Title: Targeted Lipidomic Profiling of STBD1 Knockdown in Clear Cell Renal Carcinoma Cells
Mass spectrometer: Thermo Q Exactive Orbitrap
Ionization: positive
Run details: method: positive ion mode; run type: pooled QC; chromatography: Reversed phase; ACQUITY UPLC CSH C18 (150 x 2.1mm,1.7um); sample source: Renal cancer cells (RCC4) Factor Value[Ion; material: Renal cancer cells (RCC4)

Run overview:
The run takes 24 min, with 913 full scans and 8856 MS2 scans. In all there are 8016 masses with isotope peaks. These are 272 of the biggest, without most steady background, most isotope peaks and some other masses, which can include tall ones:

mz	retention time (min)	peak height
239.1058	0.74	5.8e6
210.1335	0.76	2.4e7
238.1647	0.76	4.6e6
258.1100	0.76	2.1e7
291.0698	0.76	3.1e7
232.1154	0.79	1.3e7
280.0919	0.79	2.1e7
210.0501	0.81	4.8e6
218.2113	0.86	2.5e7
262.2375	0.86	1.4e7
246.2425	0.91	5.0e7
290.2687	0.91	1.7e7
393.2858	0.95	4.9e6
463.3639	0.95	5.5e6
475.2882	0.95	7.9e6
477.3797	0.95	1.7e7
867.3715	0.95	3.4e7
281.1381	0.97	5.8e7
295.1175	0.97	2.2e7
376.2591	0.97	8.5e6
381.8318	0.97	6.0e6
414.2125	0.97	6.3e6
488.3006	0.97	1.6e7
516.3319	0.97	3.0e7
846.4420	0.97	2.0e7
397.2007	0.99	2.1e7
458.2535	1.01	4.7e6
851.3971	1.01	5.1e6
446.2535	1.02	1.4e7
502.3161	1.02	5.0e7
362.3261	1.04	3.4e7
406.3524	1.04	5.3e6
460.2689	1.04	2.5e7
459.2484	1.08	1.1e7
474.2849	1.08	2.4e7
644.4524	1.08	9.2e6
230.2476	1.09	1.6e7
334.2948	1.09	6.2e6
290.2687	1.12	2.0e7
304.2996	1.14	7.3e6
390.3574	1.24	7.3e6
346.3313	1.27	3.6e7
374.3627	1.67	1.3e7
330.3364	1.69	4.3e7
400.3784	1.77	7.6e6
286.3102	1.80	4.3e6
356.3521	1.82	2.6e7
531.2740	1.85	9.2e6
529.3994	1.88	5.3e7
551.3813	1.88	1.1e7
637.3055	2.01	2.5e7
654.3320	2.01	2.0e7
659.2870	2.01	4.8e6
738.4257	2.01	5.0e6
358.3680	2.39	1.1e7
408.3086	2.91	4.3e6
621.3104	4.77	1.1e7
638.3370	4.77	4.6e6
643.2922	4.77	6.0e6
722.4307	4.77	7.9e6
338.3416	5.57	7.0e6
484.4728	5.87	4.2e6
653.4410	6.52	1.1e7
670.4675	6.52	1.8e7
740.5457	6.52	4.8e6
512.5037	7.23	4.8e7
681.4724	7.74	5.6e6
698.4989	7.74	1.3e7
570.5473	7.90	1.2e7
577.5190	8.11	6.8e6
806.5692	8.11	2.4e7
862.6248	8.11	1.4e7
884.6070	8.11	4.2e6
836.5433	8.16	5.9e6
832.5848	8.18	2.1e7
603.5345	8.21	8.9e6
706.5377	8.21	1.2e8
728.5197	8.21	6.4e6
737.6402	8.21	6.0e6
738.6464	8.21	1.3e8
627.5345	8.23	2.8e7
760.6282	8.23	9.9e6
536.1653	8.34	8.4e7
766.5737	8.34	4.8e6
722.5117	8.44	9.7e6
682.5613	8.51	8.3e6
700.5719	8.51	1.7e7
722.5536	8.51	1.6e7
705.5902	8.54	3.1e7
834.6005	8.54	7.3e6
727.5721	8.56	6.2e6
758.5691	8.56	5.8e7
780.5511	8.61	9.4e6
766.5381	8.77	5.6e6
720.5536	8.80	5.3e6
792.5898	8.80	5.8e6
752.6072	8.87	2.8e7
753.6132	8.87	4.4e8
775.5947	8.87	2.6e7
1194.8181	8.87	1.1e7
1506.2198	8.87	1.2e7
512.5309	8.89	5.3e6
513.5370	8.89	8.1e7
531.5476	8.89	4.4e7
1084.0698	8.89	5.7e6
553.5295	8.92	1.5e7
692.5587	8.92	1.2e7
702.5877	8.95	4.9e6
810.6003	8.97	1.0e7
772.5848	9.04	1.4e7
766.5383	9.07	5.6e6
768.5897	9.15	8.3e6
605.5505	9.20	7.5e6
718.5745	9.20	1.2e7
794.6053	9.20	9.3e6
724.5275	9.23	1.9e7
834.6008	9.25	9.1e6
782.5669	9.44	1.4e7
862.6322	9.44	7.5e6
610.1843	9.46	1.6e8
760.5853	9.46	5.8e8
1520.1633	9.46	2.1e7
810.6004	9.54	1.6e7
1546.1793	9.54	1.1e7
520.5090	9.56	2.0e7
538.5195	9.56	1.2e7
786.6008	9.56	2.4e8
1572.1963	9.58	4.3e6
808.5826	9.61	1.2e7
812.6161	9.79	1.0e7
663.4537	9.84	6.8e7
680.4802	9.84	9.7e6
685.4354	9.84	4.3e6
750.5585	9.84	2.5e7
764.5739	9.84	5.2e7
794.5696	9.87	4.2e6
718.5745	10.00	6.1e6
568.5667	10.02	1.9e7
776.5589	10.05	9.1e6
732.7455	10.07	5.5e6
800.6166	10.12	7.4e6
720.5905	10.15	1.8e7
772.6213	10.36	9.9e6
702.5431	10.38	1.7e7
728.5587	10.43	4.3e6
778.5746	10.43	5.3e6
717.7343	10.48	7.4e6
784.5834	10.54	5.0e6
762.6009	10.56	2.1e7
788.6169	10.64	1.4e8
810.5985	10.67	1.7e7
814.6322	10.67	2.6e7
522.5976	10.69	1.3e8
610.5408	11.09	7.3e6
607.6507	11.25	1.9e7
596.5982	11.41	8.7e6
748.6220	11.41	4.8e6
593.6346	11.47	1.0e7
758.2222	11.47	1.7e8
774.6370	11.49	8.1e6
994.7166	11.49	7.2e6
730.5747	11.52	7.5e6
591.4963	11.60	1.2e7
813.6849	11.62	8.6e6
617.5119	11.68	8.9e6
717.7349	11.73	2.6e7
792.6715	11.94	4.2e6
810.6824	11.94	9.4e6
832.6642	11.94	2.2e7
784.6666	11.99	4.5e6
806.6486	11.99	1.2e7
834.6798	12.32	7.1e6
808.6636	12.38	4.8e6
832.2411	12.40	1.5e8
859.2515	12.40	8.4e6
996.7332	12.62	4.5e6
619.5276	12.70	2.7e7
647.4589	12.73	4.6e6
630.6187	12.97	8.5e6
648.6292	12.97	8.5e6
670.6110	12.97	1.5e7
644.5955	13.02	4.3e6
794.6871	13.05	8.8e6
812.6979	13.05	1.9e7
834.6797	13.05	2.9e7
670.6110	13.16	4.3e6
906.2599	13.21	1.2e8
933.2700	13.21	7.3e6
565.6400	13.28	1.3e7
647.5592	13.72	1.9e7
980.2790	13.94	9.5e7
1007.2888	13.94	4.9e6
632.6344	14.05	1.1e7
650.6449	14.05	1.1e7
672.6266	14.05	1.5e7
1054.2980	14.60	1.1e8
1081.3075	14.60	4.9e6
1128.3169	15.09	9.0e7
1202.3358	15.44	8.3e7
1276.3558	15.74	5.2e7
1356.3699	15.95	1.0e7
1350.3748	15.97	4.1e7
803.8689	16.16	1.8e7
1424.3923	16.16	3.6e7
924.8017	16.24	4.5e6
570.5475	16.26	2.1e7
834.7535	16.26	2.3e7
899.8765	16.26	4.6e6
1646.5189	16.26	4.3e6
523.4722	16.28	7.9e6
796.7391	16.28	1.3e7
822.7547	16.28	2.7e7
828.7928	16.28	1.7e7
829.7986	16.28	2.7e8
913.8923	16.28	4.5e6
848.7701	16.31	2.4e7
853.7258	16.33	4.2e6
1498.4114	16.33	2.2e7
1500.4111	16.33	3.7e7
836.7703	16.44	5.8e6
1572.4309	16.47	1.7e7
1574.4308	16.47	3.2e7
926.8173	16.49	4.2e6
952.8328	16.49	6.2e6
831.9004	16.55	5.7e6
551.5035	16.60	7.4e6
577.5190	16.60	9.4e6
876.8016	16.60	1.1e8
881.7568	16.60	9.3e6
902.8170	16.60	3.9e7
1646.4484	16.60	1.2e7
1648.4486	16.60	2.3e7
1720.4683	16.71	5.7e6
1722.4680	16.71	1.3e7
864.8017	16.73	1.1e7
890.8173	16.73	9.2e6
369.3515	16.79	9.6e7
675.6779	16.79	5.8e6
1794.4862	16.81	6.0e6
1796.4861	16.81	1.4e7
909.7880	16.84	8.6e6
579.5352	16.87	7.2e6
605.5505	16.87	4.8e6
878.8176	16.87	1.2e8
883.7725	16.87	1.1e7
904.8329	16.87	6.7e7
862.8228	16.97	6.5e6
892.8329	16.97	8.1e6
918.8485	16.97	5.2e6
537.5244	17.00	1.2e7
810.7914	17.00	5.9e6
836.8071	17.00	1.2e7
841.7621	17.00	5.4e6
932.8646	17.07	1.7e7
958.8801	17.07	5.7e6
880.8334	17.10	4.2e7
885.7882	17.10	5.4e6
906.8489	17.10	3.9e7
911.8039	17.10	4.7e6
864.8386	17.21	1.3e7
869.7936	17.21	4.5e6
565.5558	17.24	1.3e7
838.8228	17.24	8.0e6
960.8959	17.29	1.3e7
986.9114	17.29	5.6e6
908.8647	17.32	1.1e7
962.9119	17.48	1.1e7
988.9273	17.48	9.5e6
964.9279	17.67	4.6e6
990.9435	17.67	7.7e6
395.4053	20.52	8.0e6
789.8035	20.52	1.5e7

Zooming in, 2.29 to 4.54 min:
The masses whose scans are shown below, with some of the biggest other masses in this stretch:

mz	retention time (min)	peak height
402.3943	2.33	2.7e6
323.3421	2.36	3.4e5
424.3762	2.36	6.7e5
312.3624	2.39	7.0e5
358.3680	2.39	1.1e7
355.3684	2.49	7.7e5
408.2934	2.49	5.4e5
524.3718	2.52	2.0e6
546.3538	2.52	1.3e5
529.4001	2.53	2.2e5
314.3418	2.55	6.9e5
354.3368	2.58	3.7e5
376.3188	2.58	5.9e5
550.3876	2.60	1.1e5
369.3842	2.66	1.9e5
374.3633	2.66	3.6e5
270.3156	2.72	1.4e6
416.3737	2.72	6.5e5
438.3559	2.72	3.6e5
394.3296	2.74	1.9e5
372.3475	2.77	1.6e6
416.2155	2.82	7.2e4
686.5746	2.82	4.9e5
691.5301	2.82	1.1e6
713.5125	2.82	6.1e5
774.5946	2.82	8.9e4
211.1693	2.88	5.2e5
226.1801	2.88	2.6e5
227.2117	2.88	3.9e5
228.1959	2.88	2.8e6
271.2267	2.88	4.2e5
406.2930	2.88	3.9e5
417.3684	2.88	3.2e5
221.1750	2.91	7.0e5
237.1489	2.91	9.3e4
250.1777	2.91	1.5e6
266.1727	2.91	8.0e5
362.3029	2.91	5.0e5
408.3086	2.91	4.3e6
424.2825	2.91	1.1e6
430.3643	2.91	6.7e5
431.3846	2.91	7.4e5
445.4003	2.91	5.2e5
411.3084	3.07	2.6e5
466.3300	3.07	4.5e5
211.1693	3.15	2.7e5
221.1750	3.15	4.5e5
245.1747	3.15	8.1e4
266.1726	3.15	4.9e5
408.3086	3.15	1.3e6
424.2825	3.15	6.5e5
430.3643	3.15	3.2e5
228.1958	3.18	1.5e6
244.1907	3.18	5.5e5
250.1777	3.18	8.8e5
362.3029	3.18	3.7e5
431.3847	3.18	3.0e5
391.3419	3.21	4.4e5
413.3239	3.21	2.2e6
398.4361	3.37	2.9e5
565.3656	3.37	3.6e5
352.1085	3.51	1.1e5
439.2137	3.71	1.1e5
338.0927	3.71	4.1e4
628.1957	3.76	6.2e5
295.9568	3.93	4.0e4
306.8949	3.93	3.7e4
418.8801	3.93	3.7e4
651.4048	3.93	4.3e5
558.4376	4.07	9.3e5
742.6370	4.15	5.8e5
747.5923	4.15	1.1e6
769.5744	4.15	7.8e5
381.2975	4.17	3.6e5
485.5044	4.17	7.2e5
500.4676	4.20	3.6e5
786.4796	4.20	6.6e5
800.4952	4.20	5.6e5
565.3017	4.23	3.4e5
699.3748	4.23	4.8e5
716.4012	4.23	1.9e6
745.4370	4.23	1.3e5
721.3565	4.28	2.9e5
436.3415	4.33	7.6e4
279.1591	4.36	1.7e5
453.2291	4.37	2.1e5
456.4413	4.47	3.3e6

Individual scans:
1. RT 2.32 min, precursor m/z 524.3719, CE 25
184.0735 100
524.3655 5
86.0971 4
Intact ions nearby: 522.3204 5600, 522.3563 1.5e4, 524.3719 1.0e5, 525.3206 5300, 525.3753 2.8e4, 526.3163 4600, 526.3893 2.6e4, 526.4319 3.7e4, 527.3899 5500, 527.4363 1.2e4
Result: Ion formula C26H55NO7P+; adduct and structure open. (p = 1.00). Class: Glycerophospholipids.
Peak formulas, by exact mass:
  86.0971: C5H12N+
  184.0735: C5H15NO4P+

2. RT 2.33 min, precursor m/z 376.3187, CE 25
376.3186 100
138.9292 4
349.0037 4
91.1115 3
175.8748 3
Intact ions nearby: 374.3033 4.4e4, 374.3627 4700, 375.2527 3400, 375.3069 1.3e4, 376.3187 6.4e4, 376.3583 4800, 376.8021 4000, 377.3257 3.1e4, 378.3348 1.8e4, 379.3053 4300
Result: Ion formula C22H43NNaO2+; adduct and structure open. Another ion of the same compound would help confirm this.

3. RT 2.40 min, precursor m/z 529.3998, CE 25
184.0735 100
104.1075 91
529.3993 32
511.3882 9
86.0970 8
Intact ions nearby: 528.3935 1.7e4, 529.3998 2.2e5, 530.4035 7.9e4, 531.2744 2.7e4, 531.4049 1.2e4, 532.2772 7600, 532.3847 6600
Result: Formula only (level 4): ion C32H53N2O4+; adduct uncertain.
Peak formulas, by exact mass:
  86.0970: C5H12N+
  104.1075: C5H14NO+
  529.3993: C32H53N2O4+ (precursor)

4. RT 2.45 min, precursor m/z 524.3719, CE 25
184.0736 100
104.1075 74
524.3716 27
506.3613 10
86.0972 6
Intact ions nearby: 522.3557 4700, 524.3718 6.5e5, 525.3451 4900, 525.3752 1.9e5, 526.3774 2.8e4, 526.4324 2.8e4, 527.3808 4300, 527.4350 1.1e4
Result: Level 3: LPC 18:0 | C26H54NO7P | [M+H]+. Branching and the place of the chain on the backbone are not determined.
Peak formulas, by exact mass:
  86.0972: C5H12N+
  104.1075: C5H14NO+
  184.0736: C5H15NO4P+
  506.3613: C26H53NO6P+ (loss of H2O)
  524.3716: C26H55NO7P+ (precursor)

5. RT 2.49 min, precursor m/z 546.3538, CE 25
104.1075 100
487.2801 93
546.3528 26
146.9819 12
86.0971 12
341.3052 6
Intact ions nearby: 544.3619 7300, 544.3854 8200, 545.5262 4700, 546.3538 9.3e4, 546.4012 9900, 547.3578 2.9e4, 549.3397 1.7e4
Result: Elutes with scan 4, and together they fit one molecule, C26H54NO7P, as [M+H]+ there and [M+Na]+ here. [M+Na]+ of LPC 18:0, C26H54NO7P; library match, given at the level the spectrum supports. (lysophosphatidylcholine).
Peak formulas, by exact mass:
  86.0971: C5H12N+
  104.1075: C5H14NO+
  146.9819: C2H5NaO4P+
  487.2801: C23H45NaO7P+ (loss of C3H9N)
  546.3528: C26H54NNaO7P+ (precursor)

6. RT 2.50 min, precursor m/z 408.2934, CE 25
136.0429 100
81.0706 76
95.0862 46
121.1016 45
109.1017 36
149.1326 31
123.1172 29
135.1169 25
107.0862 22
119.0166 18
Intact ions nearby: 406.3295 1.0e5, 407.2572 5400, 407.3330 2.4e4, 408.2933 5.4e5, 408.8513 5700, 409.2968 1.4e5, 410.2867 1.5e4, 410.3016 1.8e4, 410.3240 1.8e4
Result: Ion C24H42NO2S+, likely [M+H]+ of C24H41NO2S; structure open. (p = 0.97). Class: Prenol lipids.
Possible structures for C24H41NO2S [M+H]+ (probability):
  COC(=O)C(N)CSCC=C(C)CCC=C(C)CCC=C(C)CCC=C(C)C: 0.37
  COC(=O)C(CS)NCC=C(C)CCC=C(C)CCC=C(C)CCC=C(C)C: 0.04
  COC(=O)C(N)CSC(C=C(C)CCC=C(C)C)CC=C(C)CCC=C(C)C: 0.03
  none of these: 0.56
Peak formulas, by exact mass:
  81.0706: C6H9+
  95.0862: C7H11+
  107.0862: C8H11+
  109.1017: C8H13+
  119.0166: C4H7O2S+
  121.1016: C9H13+
  123.1172: C9H15+
  135.1169: C10H15+
  136.0429: C4H10NO2S+
  149.1326: C11H17+

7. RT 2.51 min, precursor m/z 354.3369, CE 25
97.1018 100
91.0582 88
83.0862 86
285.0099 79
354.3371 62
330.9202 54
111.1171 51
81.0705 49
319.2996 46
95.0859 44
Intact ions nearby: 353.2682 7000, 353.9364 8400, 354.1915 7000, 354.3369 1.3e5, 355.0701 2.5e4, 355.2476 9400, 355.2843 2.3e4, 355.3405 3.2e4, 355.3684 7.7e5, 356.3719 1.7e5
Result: Ion formula C22H44NO2+; adduct and structure open. (p = 0.99).
Peak formulas, by exact mass:
  81.0705: C6H9+
  83.0862: C6H11+
  95.0859: C7H11+
  97.1018: C7H13+
  111.1171: C8H15+
  354.3371: C22H44NO2+ (precursor)

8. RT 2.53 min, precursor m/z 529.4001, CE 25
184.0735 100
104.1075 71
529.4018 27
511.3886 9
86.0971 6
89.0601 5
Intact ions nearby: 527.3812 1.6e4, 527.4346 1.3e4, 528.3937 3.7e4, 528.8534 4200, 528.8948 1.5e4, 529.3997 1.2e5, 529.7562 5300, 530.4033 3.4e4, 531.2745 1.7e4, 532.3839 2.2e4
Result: Formula only (level 4): ion C32H53N2O4+; adduct uncertain.
Peak formulas, by exact mass:
  86.0971: C5H12N+
  104.1075: C5H14NO+
  529.4018: C32H53N2O4+ (precursor)

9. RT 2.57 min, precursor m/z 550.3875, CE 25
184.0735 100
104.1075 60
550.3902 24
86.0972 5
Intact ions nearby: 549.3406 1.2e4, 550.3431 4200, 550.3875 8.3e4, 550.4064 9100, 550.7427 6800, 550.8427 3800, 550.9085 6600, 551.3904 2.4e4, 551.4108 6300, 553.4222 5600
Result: Level 3: LPC 20:1 | C28H56NO7P | [M+H]+.
Peak formulas, by exact mass:
  86.0972: C5H12N+
  104.1075: C5H14NO+
  184.0735: C5H15NO4P+
  550.3902: C28H57NO7P+ (precursor)

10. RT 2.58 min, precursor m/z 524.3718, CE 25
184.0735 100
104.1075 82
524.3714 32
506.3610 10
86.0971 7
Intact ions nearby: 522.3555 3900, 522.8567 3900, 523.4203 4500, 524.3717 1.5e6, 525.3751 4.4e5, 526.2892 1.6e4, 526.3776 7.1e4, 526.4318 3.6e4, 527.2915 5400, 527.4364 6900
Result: LPC 18:0, C26H54NO7P, [M+H]+; lysophosphatidylcholine by its class-specific fragments.
Peak formulas, by exact mass:
  86.0971: C5H12N+
  104.1075: C5H14NO+
  184.0735: C5H15NO4P+
  524.3714: C26H55NO7P+ (precursor)

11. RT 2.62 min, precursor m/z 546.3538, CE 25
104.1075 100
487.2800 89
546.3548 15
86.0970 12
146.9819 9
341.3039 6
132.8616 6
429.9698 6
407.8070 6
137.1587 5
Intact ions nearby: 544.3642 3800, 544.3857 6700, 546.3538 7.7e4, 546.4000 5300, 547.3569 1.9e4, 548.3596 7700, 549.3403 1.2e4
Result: Comes out with scan 4, and together they fit one molecule, C26H54NO7P, as [M+H]+ there and [M+Na]+ here. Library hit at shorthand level: LPC 18:0 | C26H54NO7P | [M+Na]+. Compound class: lysophosphatidylcholine.
Peak formulas, by exact mass:
  86.0970: C5H12N+
  104.1075: C5H14NO+
  146.9819: C2H5NaO4P+
  546.3548: C26H54NNaO7P+ (precursor)

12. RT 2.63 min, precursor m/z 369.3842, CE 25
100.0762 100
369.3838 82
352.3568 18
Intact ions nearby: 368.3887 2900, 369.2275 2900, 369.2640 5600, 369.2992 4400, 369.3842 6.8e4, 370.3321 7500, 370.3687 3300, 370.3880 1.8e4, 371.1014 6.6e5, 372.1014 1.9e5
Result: Ion formula C23H49N2O+; adduct and structure open. (p = 0.99).
Peak formulas, by exact mass:
  100.0762: C5H10NO+
  369.3838: C23H49N2O+ (precursor)

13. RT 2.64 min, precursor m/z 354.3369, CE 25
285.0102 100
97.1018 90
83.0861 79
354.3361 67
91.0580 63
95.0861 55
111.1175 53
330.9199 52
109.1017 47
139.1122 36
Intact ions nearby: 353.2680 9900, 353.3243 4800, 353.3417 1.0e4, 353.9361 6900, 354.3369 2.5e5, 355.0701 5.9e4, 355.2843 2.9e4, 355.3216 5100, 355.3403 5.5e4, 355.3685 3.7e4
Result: Low-mass fragments fit 139.1122 C9H15O+, 111.1175 C8H15+, 109.1017 C8H13+, 97.1018 C7H13+, 95.0861 C7H11+, 83.0861 C6H11+.

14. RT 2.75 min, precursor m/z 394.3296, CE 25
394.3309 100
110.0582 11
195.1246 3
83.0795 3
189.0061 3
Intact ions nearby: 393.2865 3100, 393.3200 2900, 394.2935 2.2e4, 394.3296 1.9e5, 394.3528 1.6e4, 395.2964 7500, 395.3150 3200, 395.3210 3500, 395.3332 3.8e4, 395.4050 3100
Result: Ion C22H45NNaO3+, likely [M+Na]+ of C22H45NO3; structure open. (p = 0.93). Class: Fatty Acyls. Another ion of the same compound would help confirm this.
Peak formulas, by exact mass:
  110.0582: C4H9NNaO+
  394.3309: C22H45NNaO3+ (precursor)

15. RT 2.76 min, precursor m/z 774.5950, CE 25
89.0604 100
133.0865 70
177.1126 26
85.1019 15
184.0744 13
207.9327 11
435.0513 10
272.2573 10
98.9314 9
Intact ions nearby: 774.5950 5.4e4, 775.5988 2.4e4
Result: Ion C39H84NO13+, likely [M+NH4]+ of C39H80O13; structure open. (p = 0.94). Class: Organooxygen compounds.
Possible structures for C39H80O13 [M+NH4]+ (probability):
  CCCCCCCCCCCCCCCOCCOCCOCCOCCOCCOCCOCCOCCOCCOCCOCCOCCO: 0.49
  none of these: 0.51
Peak formulas, by exact mass:
  85.1019: C6H13+
  89.0604: C4H9O2+
  133.0865: C6H13O3+
  177.1126: C8H17O4+

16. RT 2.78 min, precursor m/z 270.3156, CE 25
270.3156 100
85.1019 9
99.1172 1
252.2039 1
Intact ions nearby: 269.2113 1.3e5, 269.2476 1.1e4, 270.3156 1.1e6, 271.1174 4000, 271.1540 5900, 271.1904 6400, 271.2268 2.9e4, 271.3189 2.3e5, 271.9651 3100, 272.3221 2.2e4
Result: Ion formula C18H40N+; adduct and structure open. (p = 1.00). Class: Organonitrogen compounds.
Peak formulas, by exact mass:
  85.1019: C6H13+
  99.1172: C7H15+
  270.3156: C18H40N+ (precursor)

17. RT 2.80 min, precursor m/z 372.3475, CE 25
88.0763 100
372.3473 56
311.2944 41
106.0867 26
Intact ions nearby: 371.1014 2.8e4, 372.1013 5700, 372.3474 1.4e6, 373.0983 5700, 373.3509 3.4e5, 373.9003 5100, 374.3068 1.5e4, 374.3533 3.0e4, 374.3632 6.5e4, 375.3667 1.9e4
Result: Elutes with scan 14, and the two masses fit one molecule, C22H45NO3, as [M+Na]+ there and [M+H]+ here. So this ion is probably C22H46NO3+.
Possible structures for C22H45NO3 [M+H]+ (probability):
  N,N-bis(2-hydroxyethyl)octadecanamide, CCCCCCCCCCCCCCCCCC(=O)N(CCO)CCO: 0.28
  2-(2-hydroxyethylamino)ethyl octadecanoate, CCCCCCCCCCCCCCCCCC(=O)OCCNCCO: 0.24
  none of these: 0.48
Peak formulas, by exact mass:
  88.0763: C4H10NO+
  106.0867: C4H12NO2+
  372.3473: C22H46NO3+ (precursor)

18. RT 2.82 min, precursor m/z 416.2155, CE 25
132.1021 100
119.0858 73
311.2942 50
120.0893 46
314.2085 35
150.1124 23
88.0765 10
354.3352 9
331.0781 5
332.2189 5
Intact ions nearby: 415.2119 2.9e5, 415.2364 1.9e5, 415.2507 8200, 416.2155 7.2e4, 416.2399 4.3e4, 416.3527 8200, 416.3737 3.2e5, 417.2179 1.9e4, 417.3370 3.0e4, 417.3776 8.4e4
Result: Tentative composition C24H31O6+. The selected precursor is its M+1 isotope peak. The spectrum may be mixed.

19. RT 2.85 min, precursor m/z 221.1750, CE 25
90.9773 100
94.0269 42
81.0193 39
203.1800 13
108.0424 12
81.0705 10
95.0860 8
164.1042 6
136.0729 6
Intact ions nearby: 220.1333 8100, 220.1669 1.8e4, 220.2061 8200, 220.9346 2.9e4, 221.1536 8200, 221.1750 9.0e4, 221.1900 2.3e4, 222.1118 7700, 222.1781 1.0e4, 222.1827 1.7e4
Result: No annotation.

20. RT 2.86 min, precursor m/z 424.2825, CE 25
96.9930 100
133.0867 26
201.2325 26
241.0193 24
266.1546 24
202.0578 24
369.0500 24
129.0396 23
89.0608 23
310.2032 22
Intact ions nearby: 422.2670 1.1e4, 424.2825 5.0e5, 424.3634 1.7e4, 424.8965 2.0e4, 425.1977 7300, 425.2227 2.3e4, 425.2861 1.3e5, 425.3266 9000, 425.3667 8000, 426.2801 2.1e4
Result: Low-mass fragments fit 133.0867 C6H13O3+. Possible markers: 133.0867 (polyethylene glycol unit). Formula candidates: C20H43NO6P+, score 0.26.

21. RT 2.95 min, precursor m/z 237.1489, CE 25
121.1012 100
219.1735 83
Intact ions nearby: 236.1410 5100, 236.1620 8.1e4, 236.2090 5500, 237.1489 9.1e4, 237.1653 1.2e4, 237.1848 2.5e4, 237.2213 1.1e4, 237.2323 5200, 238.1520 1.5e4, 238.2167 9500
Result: Tentative composition C14H21O3+. A better scan would help confirm this. (p = 0.71).
Peak formulas, by exact mass:
  121.1012: C9H13+

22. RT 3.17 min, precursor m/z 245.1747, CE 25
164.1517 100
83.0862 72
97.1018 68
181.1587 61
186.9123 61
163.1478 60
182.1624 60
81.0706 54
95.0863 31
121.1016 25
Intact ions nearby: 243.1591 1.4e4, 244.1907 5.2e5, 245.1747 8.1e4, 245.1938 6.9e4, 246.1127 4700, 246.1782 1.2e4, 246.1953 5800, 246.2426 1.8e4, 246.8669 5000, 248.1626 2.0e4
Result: Ion C13H25O4+, likely [M+H]+ of C13H24O4; structure open. (p = 0.86).
Peak formulas, by exact mass:
  81.0706: C6H9+
  83.0862: C6H11+
  95.0863: C7H11+
  97.1018: C7H13+
  121.1016: C9H13+
  181.1587: C12H21O+ (loss of CH2O2 + H2O)

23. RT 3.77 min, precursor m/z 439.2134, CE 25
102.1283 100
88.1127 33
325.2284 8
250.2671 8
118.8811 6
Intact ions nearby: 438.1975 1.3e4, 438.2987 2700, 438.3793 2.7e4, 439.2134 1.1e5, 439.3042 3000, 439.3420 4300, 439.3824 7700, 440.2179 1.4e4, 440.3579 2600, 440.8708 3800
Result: Low-mass fragments fit 102.1283 C6H16N+, 88.1127 C5H14N+.

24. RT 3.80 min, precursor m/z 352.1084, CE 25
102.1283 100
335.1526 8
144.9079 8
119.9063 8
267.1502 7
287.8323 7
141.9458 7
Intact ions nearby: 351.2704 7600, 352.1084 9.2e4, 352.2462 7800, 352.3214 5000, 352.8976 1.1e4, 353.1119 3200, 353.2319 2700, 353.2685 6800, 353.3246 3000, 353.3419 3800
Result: Low-mass fragments fit 102.1283 C6H16N+. Formula candidates: C9H22NO13+, score 0.20.

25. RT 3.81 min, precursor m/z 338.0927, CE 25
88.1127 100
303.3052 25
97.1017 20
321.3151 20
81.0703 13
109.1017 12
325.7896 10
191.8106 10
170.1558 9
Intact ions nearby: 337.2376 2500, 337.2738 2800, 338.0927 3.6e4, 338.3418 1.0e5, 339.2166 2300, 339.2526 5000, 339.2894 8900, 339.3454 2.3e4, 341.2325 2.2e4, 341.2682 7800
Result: Low-mass fragments fit 109.1017 C8H13+, 97.1017 C7H13+, 88.1127 C5H14N+, 81.0703 C6H9+. The spectrum may be mixed.

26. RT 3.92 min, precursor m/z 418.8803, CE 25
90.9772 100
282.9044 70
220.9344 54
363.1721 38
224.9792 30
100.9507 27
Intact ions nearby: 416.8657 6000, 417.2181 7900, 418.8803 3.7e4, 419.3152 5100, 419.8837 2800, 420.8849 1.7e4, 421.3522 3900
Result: Reads as inorganic or metal-containing ion. (p = 0.80)

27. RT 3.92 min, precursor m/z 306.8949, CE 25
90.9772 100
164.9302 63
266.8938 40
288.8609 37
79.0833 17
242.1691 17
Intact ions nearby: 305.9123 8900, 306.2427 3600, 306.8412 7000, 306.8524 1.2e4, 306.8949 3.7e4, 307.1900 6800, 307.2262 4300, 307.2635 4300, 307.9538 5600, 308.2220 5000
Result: Reads as inorganic or metal-containing ion. (p = 0.65) The spectrum may be mixed.

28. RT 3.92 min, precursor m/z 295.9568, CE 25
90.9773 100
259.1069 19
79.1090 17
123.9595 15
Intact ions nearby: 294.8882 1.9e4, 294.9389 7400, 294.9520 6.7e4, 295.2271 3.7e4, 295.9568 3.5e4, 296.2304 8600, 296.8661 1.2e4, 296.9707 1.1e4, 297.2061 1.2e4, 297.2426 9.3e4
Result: Reads as inorganic or metal-containing ion. (p = 0.65)

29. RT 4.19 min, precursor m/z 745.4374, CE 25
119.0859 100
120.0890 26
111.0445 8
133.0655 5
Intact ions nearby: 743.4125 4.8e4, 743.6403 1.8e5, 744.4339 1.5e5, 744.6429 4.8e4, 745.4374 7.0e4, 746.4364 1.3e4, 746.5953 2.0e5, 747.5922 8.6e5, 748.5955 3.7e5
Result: Low-mass fragments fit 119.0859 C9H11+, 111.0445 C6H7O2+.

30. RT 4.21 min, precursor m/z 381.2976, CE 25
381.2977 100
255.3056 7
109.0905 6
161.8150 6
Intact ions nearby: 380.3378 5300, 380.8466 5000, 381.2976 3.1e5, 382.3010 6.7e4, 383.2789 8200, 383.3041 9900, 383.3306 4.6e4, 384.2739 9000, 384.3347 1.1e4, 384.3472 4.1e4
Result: Tentative composition C21H42NaO4+.

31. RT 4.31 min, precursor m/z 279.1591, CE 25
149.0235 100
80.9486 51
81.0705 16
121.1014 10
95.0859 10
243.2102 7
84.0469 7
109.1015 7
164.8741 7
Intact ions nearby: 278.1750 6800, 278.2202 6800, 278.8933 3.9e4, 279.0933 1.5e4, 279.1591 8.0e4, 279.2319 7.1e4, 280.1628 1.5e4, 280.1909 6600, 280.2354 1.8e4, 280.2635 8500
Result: Ion C16H23O4+, likely [M+H]+ of C16H22O4; structure open. (p = 0.91). Class: Benzene and substituted derivatives.
Possible structures for C16H22O4 [M+H]+ (probability):
  Dibutyl phthalate, CCCCOC(=O)c1ccccc1C(=O)OCCCC: 0.13
  Diisobutyl phthalate, CC(C)COC(=O)c1ccccc1C(=O)OCC(C)C: 0.05
  O=C1CCC2(CC1)OOC1(O2)C2CC3CC(C2)CC1C3: 0.04
  MEHP, CCCCC(CC)COC(=O)c1ccccc1C(=O)O: 0.03
  none of these: 0.75
Peak formulas, by exact mass:
  81.0705: C6H9+
  95.0859: C7H11+
  109.1015: C8H13+
  121.1014: C9H13+
  149.0235: C8H5O3+

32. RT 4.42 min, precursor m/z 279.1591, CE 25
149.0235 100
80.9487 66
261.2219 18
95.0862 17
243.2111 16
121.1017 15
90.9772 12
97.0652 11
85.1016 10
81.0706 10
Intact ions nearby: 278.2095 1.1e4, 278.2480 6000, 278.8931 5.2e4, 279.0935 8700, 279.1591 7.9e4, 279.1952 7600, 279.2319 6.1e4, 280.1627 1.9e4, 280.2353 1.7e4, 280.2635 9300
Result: Ion formula C16H23O4+; adduct and structure open. (p = 0.93) Class: Benzene and substituted derivatives. A better scan would help confirm this. The spectrum may be mixed.
Possible structures for C16H22O4 [M+H]+ (probability):
  Dibutyl phthalate, CCCCOC(=O)c1ccccc1C(=O)OCCCC: 0.11
  Diisobutyl phthalate, CC(C)COC(=O)c1ccccc1C(=O)OCC(C)C: 0.04
  Octyl hydrogen phthalate, CCCCCCCCOC(=O)c1ccccc1C(=O)O: 0.04
  none of these: 0.81
Peak formulas, by exact mass:
  81.0706: C6H9+
  85.1016: C6H13+
  95.0862: C7H11+
  97.0652: C6H9O+
  121.1017: C9H13+
  149.0235: C8H5O3+

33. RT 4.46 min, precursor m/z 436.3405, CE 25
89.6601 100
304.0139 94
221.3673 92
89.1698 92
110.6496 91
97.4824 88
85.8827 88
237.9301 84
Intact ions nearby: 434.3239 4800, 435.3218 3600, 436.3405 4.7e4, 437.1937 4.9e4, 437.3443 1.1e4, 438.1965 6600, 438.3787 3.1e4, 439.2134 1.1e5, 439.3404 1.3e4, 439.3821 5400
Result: Tentative composition C26H46NO4+. A better scan would help confirm this. Much of the strong signal is not assigned to this ion.

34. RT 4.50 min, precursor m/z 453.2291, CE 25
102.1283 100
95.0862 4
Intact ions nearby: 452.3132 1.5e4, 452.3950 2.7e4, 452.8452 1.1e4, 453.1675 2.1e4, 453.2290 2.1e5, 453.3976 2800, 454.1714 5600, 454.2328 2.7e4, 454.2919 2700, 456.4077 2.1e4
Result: Low-mass fragments fit 102.1283 C6H16N+. Formula candidates: C28H29N4O2+, score 0.19.

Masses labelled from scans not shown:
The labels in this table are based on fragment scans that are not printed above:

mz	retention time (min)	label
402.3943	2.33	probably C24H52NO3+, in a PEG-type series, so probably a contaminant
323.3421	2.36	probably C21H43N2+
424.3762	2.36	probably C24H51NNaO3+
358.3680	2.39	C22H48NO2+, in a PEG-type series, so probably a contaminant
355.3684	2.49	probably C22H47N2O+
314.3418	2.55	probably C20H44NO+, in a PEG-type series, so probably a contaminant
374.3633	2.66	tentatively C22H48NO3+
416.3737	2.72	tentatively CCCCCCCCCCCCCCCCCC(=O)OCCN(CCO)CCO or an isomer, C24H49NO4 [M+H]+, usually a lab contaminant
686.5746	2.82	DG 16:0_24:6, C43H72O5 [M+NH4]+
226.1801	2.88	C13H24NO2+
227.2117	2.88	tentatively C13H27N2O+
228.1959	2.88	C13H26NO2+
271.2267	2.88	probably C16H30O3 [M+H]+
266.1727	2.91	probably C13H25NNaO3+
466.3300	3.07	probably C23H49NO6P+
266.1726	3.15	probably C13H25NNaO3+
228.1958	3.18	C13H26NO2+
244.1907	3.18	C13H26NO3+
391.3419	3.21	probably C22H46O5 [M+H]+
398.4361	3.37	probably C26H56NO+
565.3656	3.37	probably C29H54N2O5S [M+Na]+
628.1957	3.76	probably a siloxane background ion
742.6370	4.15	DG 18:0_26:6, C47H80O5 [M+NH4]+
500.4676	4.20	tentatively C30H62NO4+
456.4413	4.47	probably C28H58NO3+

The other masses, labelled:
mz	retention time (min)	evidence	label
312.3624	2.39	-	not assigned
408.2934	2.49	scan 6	probably C24H41NO2S [M+H]+
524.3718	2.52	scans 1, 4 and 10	LPC 18:0, C26H54NO7P [M+H]+
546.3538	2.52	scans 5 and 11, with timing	probably [M+Na]+ of the molecule that gives 524.3718 (LPC 18:0)
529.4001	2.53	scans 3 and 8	C32H53N2O4+
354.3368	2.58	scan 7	C22H44NO2+
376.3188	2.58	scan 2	probably C22H43NNaO2+
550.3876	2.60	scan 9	LPC 20:1, C28H56NO7P [M+H]+
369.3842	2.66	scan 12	C23H49N2O+
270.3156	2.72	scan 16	C18H40N+, in a PEG-type series, so probably a contaminant
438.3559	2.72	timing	probably [M+Na]+ of the molecule that gives 416.3737 (tentatively CCCCCCCCCCCCCCCCCC(=O)OCCN(CCO)CCO or an isomer), usually a lab contaminant
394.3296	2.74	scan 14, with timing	probably [M+Na]+ of the molecule that gives 372.3475 (C22H45NO3)
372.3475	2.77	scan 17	probably C22H45NO3 [M+H]+
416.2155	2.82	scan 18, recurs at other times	perhaps an isotope peak of C24H31O6+ (perhaps background, or a peak's tail)
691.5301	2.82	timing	probably [M+Na]+ of the molecule that gives 686.5746 (DG 16:0_24:6)
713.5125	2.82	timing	probably [M+2Na-H]+ of the molecule that gives 686.5746 (DG 16:0_24:6)
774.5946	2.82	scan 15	probably C39H80O13 [M+NH4]+
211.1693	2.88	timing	probably [M+H-NH3]+ of the molecule that gives 228.1959 (C13H25NO2)
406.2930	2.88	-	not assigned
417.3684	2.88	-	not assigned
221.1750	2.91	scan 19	not assigned
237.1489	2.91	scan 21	tentatively C14H21O3+
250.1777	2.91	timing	probably [M+Na]+ of the molecule that gives 228.1959 (C13H25NO2)
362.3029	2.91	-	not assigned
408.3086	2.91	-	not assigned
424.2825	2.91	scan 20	not assigned
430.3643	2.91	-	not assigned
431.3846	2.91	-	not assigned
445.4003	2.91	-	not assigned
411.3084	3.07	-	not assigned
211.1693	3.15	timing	probably [M+H-NH3]+ of the molecule that gives 228.1958 (C13H25NO2)
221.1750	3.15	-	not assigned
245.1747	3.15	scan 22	probably C13H24O4 [M+H]+
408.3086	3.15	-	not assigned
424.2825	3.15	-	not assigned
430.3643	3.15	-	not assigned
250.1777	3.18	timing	probably [M+Na]+ of the molecule that gives 228.1958 (C13H25NO2)
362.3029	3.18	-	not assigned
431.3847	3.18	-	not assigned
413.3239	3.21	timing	probably [M+Na]+ of the molecule that gives 391.3419 (C22H46O5)
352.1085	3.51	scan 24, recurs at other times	not assigned (perhaps background, or a peak's tail)
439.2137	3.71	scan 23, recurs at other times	not assigned (perhaps background, or a peak's tail)
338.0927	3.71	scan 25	not assigned
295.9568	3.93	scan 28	probably an inorganic or metal-containing ion
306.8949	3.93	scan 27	probably an inorganic or metal-containing ion
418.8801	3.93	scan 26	probably an inorganic or metal-containing ion
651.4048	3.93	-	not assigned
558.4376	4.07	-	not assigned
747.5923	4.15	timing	probably [M+Na]+ of the molecule that gives 742.6370 (DG 18:0_26:6)
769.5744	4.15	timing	probably [M+2Na-H]+ of the molecule that gives 742.6370 (DG 18:0_26:6)
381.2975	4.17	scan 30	tentatively C21H42NaO4+
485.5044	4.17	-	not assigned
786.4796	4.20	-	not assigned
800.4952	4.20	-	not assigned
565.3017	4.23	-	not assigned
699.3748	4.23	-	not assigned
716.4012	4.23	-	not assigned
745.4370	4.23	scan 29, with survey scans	probably an isotope peak of 744.4354
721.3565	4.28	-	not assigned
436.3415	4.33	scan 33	tentatively C26H46NO4+ (the spectrum may be mixed)
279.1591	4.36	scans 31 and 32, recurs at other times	probably C16H22O4 [M+H]+ (perhaps background, or a peak's tail)
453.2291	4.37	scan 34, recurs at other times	not assigned (perhaps background, or a peak's tail)

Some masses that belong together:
- At 2.52 min, 2 masses probably come from one molecule, LPC 18:0 (C26H54NO7P): 524.3718 [M+H]+ and 546.3538 [M+Na]+.
- At 2.72 min, 2 masses probably come from one molecule, tentatively CCCCCCCCCCCCCCCCCC(=O)OCCN(CCO)CCO or an isomer (C24H49NO4), usually a lab contaminant: 416.3737 [M+H]+ and 438.3559 [M+Na]+.
- At 2.77 min, 2 masses probably come from one molecule, C22H45NO3: 372.3475 [M+H]+ and 394.3296 [M+Na]+.
- At 2.82 min, 3 masses probably come from one molecule, DG 16:0_24:6 (C43H72O5): 686.5746 [M+NH4]+, 691.5301 [M+Na]+ and 713.5125 [M+2Na-H]+.
- At 2.88 min, 3 masses probably come from one molecule, C13H25NO2: 228.1959 [M+H]+, 250.1777 [M+Na]+ and 211.1693 [M+H-NH3]+.
- At 3.18 min, 3 masses probably come from one molecule, C13H25NO2: 228.1958 [M+H]+, 250.1777 [M+Na]+ and 211.1693 [M+H-NH3]+.
- At 3.21 min, 2 masses probably come from one molecule, C22H46O5: 391.3419 [M+H]+ and 413.3239 [M+Na]+.
- At 4.15 min, 3 masses probably come from one molecule, DG 18:0_26:6 (C47H80O5): 742.6370 [M+NH4]+, 747.5923 [M+Na]+ and 769.5744 [M+2Na-H]+.